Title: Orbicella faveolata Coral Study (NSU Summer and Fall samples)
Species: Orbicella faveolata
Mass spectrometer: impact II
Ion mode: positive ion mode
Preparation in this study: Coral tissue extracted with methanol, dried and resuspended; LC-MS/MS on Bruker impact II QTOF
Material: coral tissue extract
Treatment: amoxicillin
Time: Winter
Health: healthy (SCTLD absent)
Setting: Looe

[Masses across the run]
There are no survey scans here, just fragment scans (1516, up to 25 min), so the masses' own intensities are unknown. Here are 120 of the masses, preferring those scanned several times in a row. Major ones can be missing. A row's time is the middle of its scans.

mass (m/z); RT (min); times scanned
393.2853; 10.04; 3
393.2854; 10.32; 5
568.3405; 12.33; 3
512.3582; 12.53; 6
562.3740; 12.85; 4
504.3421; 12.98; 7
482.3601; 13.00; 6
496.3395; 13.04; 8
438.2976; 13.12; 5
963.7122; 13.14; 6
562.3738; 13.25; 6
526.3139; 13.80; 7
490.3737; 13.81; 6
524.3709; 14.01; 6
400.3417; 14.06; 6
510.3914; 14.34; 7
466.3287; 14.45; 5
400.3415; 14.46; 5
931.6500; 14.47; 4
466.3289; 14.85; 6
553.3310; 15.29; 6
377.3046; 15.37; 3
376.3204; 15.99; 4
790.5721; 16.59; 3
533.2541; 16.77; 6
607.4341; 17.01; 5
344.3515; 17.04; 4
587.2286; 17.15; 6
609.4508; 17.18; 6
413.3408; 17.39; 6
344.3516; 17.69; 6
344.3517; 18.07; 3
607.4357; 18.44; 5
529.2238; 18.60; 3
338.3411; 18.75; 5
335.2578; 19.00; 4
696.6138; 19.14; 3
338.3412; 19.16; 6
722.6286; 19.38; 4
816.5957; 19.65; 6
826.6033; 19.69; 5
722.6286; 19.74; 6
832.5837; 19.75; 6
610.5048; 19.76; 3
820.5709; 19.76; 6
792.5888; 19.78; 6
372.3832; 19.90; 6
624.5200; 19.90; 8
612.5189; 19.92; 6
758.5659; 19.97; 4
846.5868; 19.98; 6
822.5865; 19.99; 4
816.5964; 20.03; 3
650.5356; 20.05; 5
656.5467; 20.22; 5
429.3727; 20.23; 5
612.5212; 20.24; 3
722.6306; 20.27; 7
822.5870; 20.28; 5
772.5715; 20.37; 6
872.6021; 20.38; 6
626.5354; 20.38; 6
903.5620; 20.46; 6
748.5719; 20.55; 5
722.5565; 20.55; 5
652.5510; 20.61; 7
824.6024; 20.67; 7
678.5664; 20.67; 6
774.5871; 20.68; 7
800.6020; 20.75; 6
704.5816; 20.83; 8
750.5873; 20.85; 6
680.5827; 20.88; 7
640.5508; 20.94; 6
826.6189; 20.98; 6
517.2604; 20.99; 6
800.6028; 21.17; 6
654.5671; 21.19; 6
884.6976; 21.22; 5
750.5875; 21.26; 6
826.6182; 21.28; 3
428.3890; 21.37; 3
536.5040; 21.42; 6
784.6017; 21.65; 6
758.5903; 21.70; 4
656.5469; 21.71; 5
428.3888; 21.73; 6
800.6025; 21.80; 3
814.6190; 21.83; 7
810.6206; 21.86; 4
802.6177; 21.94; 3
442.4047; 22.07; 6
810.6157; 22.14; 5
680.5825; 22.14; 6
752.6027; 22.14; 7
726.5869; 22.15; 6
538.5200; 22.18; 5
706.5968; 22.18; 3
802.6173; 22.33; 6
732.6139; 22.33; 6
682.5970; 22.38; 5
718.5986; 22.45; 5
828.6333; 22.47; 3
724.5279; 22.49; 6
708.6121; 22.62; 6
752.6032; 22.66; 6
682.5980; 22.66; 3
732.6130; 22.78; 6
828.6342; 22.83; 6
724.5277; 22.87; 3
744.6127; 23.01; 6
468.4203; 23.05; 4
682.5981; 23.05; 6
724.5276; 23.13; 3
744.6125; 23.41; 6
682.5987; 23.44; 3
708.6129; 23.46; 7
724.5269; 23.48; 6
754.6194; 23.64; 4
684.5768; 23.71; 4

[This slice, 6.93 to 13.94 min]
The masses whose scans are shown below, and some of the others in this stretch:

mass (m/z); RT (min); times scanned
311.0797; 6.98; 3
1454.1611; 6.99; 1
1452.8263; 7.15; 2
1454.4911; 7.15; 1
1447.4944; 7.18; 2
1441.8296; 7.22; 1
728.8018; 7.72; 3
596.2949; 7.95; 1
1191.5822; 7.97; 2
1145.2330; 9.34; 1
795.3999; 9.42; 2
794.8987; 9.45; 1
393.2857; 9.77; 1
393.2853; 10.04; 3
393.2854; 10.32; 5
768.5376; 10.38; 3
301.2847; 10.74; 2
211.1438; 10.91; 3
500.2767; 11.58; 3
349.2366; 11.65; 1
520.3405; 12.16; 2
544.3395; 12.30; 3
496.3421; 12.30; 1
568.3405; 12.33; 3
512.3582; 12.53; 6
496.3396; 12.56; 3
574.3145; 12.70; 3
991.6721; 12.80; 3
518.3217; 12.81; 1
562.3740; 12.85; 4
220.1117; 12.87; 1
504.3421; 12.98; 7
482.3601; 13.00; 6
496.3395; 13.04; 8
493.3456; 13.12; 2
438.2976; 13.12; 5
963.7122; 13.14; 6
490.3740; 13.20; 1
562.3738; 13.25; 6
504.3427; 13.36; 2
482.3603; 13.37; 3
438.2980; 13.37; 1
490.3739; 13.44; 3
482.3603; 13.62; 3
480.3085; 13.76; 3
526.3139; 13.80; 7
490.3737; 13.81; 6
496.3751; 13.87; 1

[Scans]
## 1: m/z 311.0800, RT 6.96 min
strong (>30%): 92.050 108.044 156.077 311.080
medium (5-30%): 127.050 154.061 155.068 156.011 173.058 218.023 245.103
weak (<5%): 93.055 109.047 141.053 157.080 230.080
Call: Likely Sulfadimethoxine, COc1cc(NS(=O)(=O)c2ccc(N)cc2)nc(OC)n1 (C12H14N4O4S, [M+H]+). Confidence 0.79. Class: Benzene and substituted derivatives.
Assigned peaks:
- 92.050: C6H6N+ (piece *c1ccc(N)cc1)
- 108.044: C6H6NO+
- 127.050: C5H7N2O2+
- 154.061: C6H8N3O2+ (piece *Nc1cc(OC)nc(OC)n1)
- 156.011: C6H6NO2S+ (piece *S(=O)(=O)c1ccc(N)cc1)
- 156.077: C6H10N3O2+ (piece *Nc1cc(OC)nc(OC)n1)
- 173.058: C9H7N3O+•
- 218.023: C6H8N3O4S+ (piece *S(=O)(=O)Nc1cc(OC)nc(OC)n1)
- 245.103: C12H13N4O2+ (loss of H2O2S)
- 311.080: C12H15N4O4S+ (precursor)
Candidates for C12H14N4O4S [M+H]+, with the chance of each:
- Sulfadimethoxine, COc1cc(NS(=O)(=O)c2ccc(N)cc2)nc(OC)n1 0.79
- sulphamoprine, COc1cc(OC)nc(NS(=O)(=O)c2ccc(N)cc2)n1 0.09
- Sulfadoxine, COc1ncnc(NS(=O)(=O)c2ccc(N)cc2)c1OC 0.05
- something else 0.07

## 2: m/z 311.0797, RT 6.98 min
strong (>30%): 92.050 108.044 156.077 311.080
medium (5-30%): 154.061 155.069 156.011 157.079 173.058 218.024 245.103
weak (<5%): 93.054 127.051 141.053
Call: Putatively Sulfadimethoxine (C12H14N4O4S, [M+H]+): c1c(NS(=O)(=O)c2ccc(N)cc2)nc(OC)nc1OC The spectrum does not separate it from Sulfadoxine (COc1ncnc(NS(=O)(=O)c2ccc(N)cc2)c1OC). Belongs to Benzenoids / Benzene and substituted derivatives.
Assigned peaks:
- 92.050: C6H6N+
- 108.044: C6H6NO+
- 127.051: C5H7N2O2+
- 154.061: C6H8N3O2+
- 156.011: C6H6NO2S+
- 156.077: C6H10N3O2+
- 173.058: C9H7N3O+•
- 245.103: C12H13N4O2+ (loss of H2O2S)
- 311.080: C12H15N4O4S+ (precursor)

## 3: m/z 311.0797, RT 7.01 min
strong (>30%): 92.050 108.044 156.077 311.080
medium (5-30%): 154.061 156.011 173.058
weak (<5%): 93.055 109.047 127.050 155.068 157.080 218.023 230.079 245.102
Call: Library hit: Sulfadimethoxine; C12H14N4O4S; [M+H]+; COc1cc(NS(=O)(=O)c2ccc(N)cc2)nc(OC)n1. Alternative with the same formula: Sulfadoxine (COc1ncnc(NS(=O)(=O)c2ccc(N)cc2)c1OC). Belongs to Benzenoids > Benzene and substituted derivatives.
Assigned peaks:
- 92.050: C6H6N+
- 108.044: C6H6NO+
- 127.050: C5H7N2O2+
- 154.061: C6H8N3O2+
- 156.011: C6H6NO2S+
- 156.077: C6H10N3O2+
- 218.023: C6H8N3O4S+ (loss of C6H7N)
- 311.080: C12H15N4O4S+ (precursor)

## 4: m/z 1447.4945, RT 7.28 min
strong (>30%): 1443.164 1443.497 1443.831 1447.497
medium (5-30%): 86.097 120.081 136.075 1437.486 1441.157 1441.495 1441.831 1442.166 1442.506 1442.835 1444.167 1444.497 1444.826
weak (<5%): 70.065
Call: Fragments with one fitting formula: 120.081 C8H10N+, 86.097 C5H12N+, 70.065 C4H8N+.

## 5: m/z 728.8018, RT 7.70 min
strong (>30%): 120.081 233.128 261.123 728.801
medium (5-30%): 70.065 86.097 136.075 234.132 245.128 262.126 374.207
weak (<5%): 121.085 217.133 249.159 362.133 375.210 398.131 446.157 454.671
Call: Fragments with one fitting formula: 120.081 C8H10N+, 86.097 C5H12N+, 70.065 C4H8N+.

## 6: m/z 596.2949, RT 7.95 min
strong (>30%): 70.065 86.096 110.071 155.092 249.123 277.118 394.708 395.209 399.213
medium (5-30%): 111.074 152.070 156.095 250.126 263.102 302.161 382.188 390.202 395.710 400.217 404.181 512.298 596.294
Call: Fragments with one fitting formula: 155.092 C6H11N4O+, 110.071 C5H8N3+, 86.096 C5H12N+, 70.065 C4H8N+.

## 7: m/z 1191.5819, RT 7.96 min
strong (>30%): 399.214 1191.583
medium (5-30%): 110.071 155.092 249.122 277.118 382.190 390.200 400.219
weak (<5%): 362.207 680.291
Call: Best ion formula, uncertain: C60H79N12O14+. Confidence 0.57.
Assigned peaks:
- 110.071: C5H8N3+
- 155.092: C6H11N4O+
- 249.122: C11H15N5O2+•
- 277.118: C14H17N2O4+
- 362.207: C19H28N3O4+
- 1191.583: C60H79N12O14+ (precursor)

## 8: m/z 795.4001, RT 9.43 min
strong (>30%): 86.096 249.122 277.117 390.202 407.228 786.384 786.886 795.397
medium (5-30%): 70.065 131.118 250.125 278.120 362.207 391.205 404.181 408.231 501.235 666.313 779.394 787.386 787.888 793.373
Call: Fragments with one fitting formula: 86.096 C5H12N+, 70.065 C4H8N+.

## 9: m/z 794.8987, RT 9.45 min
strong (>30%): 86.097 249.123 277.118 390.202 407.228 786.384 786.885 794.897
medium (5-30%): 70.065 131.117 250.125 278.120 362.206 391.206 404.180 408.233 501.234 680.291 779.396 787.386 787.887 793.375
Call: Fragments with one fitting formula: 86.097 C5H12N+, 70.065 C4H8N+.

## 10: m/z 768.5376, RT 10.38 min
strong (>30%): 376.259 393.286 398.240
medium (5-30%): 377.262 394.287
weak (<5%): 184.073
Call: Tentatively CC(C)(C)C(=O)Nc1cc(NC(=O)C(C)(C)C)cc(NC(=O)C(C)(C)C)c1 (C21H33N3O3, [2M+NH4]+). Confidence 0.65. Class: Benzene and substituted derivatives. Another ion of the same compound would help confirm this.
Assigned peaks:
- 376.259: C21H34N3O3+
- 393.286: C21H37N4O3+
- 398.240: C18H32N5O5+

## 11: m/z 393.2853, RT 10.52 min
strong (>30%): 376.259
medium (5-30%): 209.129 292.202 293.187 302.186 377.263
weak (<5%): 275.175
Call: Elutes with scan 10, and together they fit one molecule, C21H33N3O3, as [2M+NH4]+ there and [M+NH4]+ here. Tentatively CC(C)(C)C(=O)Nc1cc(NC(=O)C(C)(C)C)cc(NC(=O)C(C)(C)C)c1 (C21H33N3O3, [M+NH4]+). Confidence 0.67. Class: Benzene and substituted derivatives.
Assigned peaks:
- 209.129: C11H17N2O2+
- 275.175: C16H23N2O2+
- 292.202: C16H26N3O2+
- 293.187: C16H25N2O3+
- 376.259: C21H34N3O3+ (loss of NH3)
Candidates for C21H33N3O3 [M+NH4]+, with the chance of each:
- CC(C)(C)C(=O)Nc1cc(NC(=O)C(C)(C)C)cc(NC(=O)C(C)(C)C)c1 0.67
- N-[3,5-bis(2-methylbutanoylamino)phenyl]-2-methylbutanamide, CCC(C)C(=O)Nc1cc(NC(=O)C(C)CC)cc(NC(=O)C(C)CC)c1 0.05
- something else 0.28

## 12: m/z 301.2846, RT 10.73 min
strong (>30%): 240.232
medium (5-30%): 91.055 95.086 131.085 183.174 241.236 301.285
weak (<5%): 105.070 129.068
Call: [M+H]+ of C17H36N2O2; probably lauramidopropyl dimethylamine oxide, CCCCCCCCCCCC(=O)NCCC[N+](C)(C)[O-] or a near isomer. Confidence 0.75.
Assigned peaks:
- 91.055: C7H7+
- 95.086: C7H11+
- 105.070: C8H9+
- 131.085: C10H11+
- 183.174: C12H23O+
- 240.232: C15H30NO+ (loss of C2H7NO)
- 301.285: C17H37N2O2+ (precursor)

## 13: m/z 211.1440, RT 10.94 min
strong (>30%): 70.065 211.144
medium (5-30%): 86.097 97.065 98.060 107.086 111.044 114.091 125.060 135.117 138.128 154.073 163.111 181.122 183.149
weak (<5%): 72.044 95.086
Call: Ion formula C11H19N2O2+; adduct and structure open. Confidence 1.00. Class: Carboxylic acids and derivatives.
Assigned peaks:
- 70.065: C4H8N+
- 72.044: C3H6NO+
- 86.097: C5H12N+
- 95.086: C7H11+
- 97.065: C6H9O+
- 98.060: C5H8NO+
- 107.086: C8H11+
- 111.044: C6H7O2+
- 114.091: C6H12NO+ (loss of C5H7NO)
- 125.060: C7H9O2+ (loss of C4H10N2)
- 135.117: C10H15+ (loss of CH4N2O2)
- 138.128: C9H16N+ (loss of C2H3NO2)
- 154.073: C7H10N2O2+•
- 183.149: C10H19N2O+ (loss of CO)
- 211.144: C11H19N2O2+ (precursor)

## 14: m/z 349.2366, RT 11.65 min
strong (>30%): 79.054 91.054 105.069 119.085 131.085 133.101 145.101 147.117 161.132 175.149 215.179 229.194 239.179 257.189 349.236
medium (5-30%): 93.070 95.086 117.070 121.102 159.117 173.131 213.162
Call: Ion formula C21H33O4+; adduct and structure open. Confidence 1.00.
Assigned peaks:
- 79.054: C6H7+
- 91.054: C7H7+
- 93.070: C7H9+
- 95.086: C7H11+
- 105.069: C8H9+
- 117.070: C9H9+
- 119.085: C9H11+
- 121.102: C9H13+
- 131.085: C10H11+
- 133.101: C10H13+
- 145.101: C11H13+
- 147.117: C11H15+
- 159.117: C12H15+
- 161.132: C12H17+
- 175.149: C13H19+
- 215.179: C16H23+
- 239.179: C18H23+
- 257.189: C18H25O+ (loss of C3H8O3)
- 349.236: C21H33O4+ (precursor)

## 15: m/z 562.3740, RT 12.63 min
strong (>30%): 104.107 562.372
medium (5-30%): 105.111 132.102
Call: LDGCC 22:6, CCC=CCC=CCC=CCC=CCC=CCC=CCCC(=O)OCC(O)COC(OCC[N+](C)(C)C)C(=O)[O-] or a close isomer (C32H51NO7, [M+H]+). Confidence 0.93.
Assigned peaks:
- 104.107: C5H14NO+
- 132.102: C6H14NO2+
- 562.372: C32H52NO7+ (precursor)
Candidates for C32H51NO7 [M+H]+, with the chance of each:
- LDGCC 22:6, CCC=CCC=CCC=CCC=CCC=CCC=CCCC(=O)OCC(O)COC(OCC[N+](C)(C)C)C(=O)[O-] 0.40
- something else 0.60

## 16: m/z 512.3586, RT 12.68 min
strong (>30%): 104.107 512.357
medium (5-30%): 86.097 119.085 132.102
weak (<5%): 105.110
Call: [M+H]+ of C28H49NO7; a weak lead is LDGCC 18:3, CCC=CCC=CCC=CCCCCCCCC(=O)OCC(O)COC(OCC[N+](C)(C)C)C(=O)[O-] or something close to it. A better scan would help confirm this. Confidence 0.57.
Assigned peaks:
- 86.097: C5H12N+
- 104.107: C5H14NO+
- 119.085: C9H11+
- 132.102: C6H14NO2+
- 512.357: C28H50NO7+ (precursor)

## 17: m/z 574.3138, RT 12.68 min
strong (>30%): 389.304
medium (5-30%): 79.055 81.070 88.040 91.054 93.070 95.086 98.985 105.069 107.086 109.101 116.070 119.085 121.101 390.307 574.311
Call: Ion formula C28H49NO9P+; adduct and structure open. Confidence 0.99. Class: Glycerophospholipids.
Assigned peaks:
- 79.055: C6H7+
- 81.070: C6H9+
- 88.040: C3H6NO2+
- 91.054: C7H7+
- 93.070: C7H9+
- 95.086: C7H11+
- 98.985: H4O4P+
- 105.069: C8H9+
- 107.086: C8H11+
- 109.101: C8H13+
- 116.070: C5H10NO2+
- 119.085: C9H11+
- 121.101: C9H13+
- 389.304: C25H41O3+
- 574.311: C28H49NO9P+ (precursor)

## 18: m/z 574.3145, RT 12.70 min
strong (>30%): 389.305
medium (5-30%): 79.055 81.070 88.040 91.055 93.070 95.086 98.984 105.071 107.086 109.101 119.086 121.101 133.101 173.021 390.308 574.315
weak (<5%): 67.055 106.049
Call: Ion formula C28H49NO9P+; adduct and structure open. Confidence 0.99. Class: Glycerophospholipids.
Assigned peaks:
- 67.055: C5H7+
- 79.055: C6H7+
- 81.070: C6H9+
- 88.040: C3H6NO2+
- 91.055: C7H7+
- 93.070: C7H9+
- 95.086: C7H11+
- 98.984: H4O4P+
- 105.071: C8H9+
- 107.086: C8H11+
- 109.101: C8H13+
- 119.086: C9H11+
- 121.101: C9H13+
- 133.101: C10H13+
- 173.021: C3H10O6P+
- 389.305: C25H41O3+
- 574.315: C28H49NO9P+ (precursor)

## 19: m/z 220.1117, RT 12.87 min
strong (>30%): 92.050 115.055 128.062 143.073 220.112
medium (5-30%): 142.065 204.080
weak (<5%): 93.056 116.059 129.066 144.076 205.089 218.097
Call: Likely N-phenyl-2H-naphthalen-1-imine, C1=Cc2ccccc2C(=Nc2ccccc2)C1 (C16H13N, [M+H]+). Confidence 0.72. Class: Naphthalenes.
Assigned peaks:
- 92.050: C6H6N+
- 115.055: C9H7+
- 128.062: C10H8+•
- 142.065: C10H8N+ (piece *N=C1CC=Cc2ccccc21)
- 143.073: C10H9N+•
- 204.080: C15H10N+ (loss of CH4)
- 220.112: C16H14N+ (precursor)
Candidates for C16H13N [M+H]+, with the chance of each:
- N-phenyl-2H-naphthalen-1-imine, C1=Cc2ccccc2C(=Nc2ccccc2)C1 0.72
- N-phenyl-1H-naphthalen-2-imine, C1=Cc2ccccc2CC1=Nc1ccccc1 0.06
- something else 0.22

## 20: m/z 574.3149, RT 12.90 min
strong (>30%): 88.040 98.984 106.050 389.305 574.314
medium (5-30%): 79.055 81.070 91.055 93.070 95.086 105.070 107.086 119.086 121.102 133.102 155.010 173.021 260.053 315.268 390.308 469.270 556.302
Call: Tentatively the lipid LPS 22:4 (C28H48NO9P, [M+H]+). Confidence 0.66.
Assigned peaks:
- 79.055: C6H7+
- 81.070: C6H9+
- 88.040: C3H6NO2+
- 91.055: C7H7+
- 93.070: C7H9+
- 95.086: C7H11+
- 98.984: H4O4P+
- 105.070: C8H9+
- 106.050: C3H8NO3+
- 107.086: C8H11+
- 119.086: C9H11+
- 121.102: C9H13+
- 133.102: C10H13+
- 155.010: C3H8O5P+
- 173.021: C3H10O6P+
- 260.053: C6H15NO8P+
- 315.268: C22H35O+
- 389.305: C25H41O3+
- 469.270: C25H42O6P+
- 556.302: C28H47NO8P+ (loss of H2O)
- 574.314: C28H49NO9P+ (precursor)

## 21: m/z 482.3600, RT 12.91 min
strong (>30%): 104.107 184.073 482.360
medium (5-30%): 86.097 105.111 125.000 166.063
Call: LPC O-16:0, C24H52NO6P, [M+H]+ (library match). Belongs to ether lysophosphatidylcholine.
Assigned peaks:
- 86.097: C5H12N+
- 104.107: C5H14NO+
- 125.000: C2H6O4P+
- 166.063: C5H13NO3P+
- 482.360: C24H53NO6P+ (precursor)

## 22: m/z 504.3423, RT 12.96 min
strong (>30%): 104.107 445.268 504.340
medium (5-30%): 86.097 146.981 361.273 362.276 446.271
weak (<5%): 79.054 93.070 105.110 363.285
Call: Comes out with scan 21, and together they fit one molecule, C24H52NO6P, as [M+H]+ there and [M+Na]+ here. Tentatively the lipid LPC O-16:0 (C24H52NO6P, [M+Na]+). Confidence 0.59.
Assigned peaks:
- 79.054: C6H7+
- 86.097: C5H12N+
- 93.070: C7H9+
- 104.107: C5H14NO+
- 146.981: C2H5NaO4P+
- 445.268: C21H43NaO6P+ (loss of C3H9N)
- 504.340: C24H52NNaO6P+ (precursor)

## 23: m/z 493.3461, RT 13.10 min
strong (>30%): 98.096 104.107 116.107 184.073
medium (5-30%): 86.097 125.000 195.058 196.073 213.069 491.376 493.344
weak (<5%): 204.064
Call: Fragments with one fitting formula: 116.107 C6H14NO+, 104.107 C5H14NO+, 98.096 C6H12N+, 86.097 C5H12N+.

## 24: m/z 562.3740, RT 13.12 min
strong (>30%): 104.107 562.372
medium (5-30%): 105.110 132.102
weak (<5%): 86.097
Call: [M+H]+ of C32H51NO7; a weak lead is LDGCC 22:6, CCC=CCC=CCC=CCC=CCC=CCC=CCCC(=O)OCC(O)COC(OCC[N+](C)(C)C)C(=O)[O-] or something close to it. Confidence 0.66.
Assigned peaks:
- 86.097: C5H12N+
- 104.107: C5H14NO+
- 132.102: C6H14NO2+
- 562.372: C32H52NO7+ (precursor)

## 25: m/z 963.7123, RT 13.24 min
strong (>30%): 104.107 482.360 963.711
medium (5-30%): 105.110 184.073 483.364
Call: Best ion formula, uncertain: C48H105N2O12P2+. Confidence 0.89.
Assigned peaks:
- 104.107: C5H14NO+
- 482.360: C24H53NO6P+
- 963.711: C48H105N2O12P2+ (precursor)

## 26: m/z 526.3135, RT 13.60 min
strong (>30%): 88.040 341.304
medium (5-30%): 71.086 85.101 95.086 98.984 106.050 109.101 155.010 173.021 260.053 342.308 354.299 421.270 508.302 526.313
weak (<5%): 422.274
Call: Tentatively the lipid LPS 18:0 (C24H48NO9P, [M+H]+). Confidence 0.68.
Assigned peaks:
- 71.086: C5H11+
- 85.101: C6H13+
- 88.040: C3H6NO2+
- 95.086: C7H11+
- 98.984: H4O4P+
- 106.050: C3H8NO3+
- 109.101: C8H13+
- 155.010: C3H8O5P+
- 173.021: C3H10O6P+
- 260.053: C6H15NO8P+
- 341.304: C21H41O3+
- 354.299: C21H40NO3+
- 421.270: C21H42O6P+
- 508.302: C24H47NO8P+ (loss of H2O)
- 526.313: C24H49NO9P+ (precursor)

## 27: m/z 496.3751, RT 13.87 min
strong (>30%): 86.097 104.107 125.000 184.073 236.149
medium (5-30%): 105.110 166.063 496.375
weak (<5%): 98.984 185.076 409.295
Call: Probably LPC O-17:0, C25H54NO6P, as [M+H]+. Confidence 0.76.
Assigned peaks:
- 86.097: C5H12N+
- 98.984: H4O4P+
- 104.107: C5H14NO+
- 125.000: C2H6O4P+
- 166.063: C5H13NO3P+
- 496.375: C25H55NO6P+ (precursor)

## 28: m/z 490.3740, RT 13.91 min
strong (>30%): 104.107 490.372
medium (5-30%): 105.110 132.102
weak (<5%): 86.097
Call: [M+H]+ of C26H51NO7; probably LDGCC 16:0, CCCCCCCCCCCCCCCC(=O)OCC(O)COC(OCC[N+](C)(C)C)C(=O)[O-] or a near isomer. Confidence 0.84.
Assigned peaks:
- 86.097: C5H12N+
- 104.107: C5H14NO+
- 132.102: C6H14NO2+
- 490.372: C26H52NO7+ (precursor)

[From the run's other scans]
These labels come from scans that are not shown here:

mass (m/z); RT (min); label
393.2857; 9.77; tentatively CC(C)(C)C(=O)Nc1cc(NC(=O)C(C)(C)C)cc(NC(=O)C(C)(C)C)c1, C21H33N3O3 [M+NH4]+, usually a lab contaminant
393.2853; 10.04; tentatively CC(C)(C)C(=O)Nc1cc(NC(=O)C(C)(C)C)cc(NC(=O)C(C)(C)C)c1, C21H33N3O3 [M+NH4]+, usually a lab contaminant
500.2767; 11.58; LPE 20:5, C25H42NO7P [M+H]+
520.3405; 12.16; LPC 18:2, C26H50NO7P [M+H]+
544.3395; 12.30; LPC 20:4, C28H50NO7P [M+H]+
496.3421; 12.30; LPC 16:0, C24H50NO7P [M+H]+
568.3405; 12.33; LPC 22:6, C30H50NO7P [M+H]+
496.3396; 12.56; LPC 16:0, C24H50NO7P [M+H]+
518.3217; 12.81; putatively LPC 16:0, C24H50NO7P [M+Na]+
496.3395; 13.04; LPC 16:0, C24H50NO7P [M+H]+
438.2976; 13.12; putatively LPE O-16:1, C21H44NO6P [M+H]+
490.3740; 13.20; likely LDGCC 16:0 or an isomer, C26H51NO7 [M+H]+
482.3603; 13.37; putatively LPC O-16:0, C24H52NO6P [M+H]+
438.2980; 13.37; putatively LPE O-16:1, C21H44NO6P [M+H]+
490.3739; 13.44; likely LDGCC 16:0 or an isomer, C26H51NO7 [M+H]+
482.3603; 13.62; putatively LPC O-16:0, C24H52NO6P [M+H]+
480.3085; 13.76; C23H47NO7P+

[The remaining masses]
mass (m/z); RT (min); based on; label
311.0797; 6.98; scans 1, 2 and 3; likely Sulfadimethoxine, C12H14N4O4S [M+H]+, often an added standard
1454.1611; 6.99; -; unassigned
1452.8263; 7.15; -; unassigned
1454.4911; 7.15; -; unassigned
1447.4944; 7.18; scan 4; unassigned
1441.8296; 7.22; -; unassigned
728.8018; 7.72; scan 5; unassigned
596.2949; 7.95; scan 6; unassigned
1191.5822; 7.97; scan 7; tentatively C60H79N12O14+
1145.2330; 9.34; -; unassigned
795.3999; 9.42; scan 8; unassigned
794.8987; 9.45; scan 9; unassigned
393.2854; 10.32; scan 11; tentatively CC(C)(C)C(=O)Nc1cc(NC(=O)C(C)(C)C)cc(NC(=O)C(C)(C)C)c1, C21H33N3O3 [M+NH4]+, usually a lab contaminant
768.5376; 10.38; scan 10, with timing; probably [2M+NH4]+ of the molecule that gives 393.2854 (C21H33N3O3), usually a lab contaminant
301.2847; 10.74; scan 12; likely lauramidopropyl dimethylamine oxide or an isomer, C17H36N2O2 [M+H]+, usually a lab contaminant
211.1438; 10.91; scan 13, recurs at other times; C11H19N2O2+ (perhaps background, or a peak's tail)
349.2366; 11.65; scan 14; C21H33O4+
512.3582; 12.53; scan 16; tentatively LDGCC 18:3 or an isomer, C28H49NO7 [M+H]+
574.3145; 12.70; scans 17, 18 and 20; tentatively LPS 22:4, C28H48NO9P [M+H]+
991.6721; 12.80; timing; probably [2M+H]+ of the molecule that gives 518.3217 (putatively LPC 16:0)
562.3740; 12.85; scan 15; LDGCC 22:6 or an isomer, C32H51NO7 [M+H]+
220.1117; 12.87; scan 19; likely N-phenyl-2H-naphthalen-1-imine, C16H13N [M+H]+
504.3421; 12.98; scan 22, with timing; probably [M+Na]+ of the molecule that gives 482.3601 (putatively LPC O-16:0)
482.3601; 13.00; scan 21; putatively LPC O-16:0, C24H52NO6P [M+H]+
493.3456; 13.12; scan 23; unassigned
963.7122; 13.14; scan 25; tentatively C48H105N2O12P2+
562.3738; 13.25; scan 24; tentatively LDGCC 22:6 or an isomer, C32H51NO7 [M+H]+
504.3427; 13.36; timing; probably [M+Na]+ of the molecule that gives 482.3603 (putatively LPC O-16:0)
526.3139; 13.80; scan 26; tentatively LPS 18:0, C24H48NO9P [M+H]+
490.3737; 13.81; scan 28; likely LDGCC 16:0 or an isomer, C26H51NO7 [M+H]+
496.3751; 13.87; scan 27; likely LPC O-17:0, C25H54NO6P [M+H]+

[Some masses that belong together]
- At 10.32 min, 2 masses probably come from one molecule, tentatively CC(C)(C)C(=O)Nc1cc(NC(=O)C(C)(C)C)cc(NC(=O)C(C)(C)C)c1 (C21H33N3O3), usually a lab contaminant: 393.2854 [M+NH4]+ and 768.5376 [2M+NH4]+.
- At 12.81 min, 2 masses probably come from one molecule, putatively LPC 16:0 (C24H50NO7P): 518.3217 [M+Na]+ and 991.6721 [2M+H]+.
- At 13.00 min, 2 masses probably come from one molecule, putatively LPC O-16:0 (C24H52NO6P): 482.3601 [M+H]+ and 504.3421 [M+Na]+.
- At 13.37 min, 2 masses probably come from one molecule, putatively LPC O-16:0 (C24H52NO6P): 482.3603 [M+H]+ and 504.3427 [M+Na]+.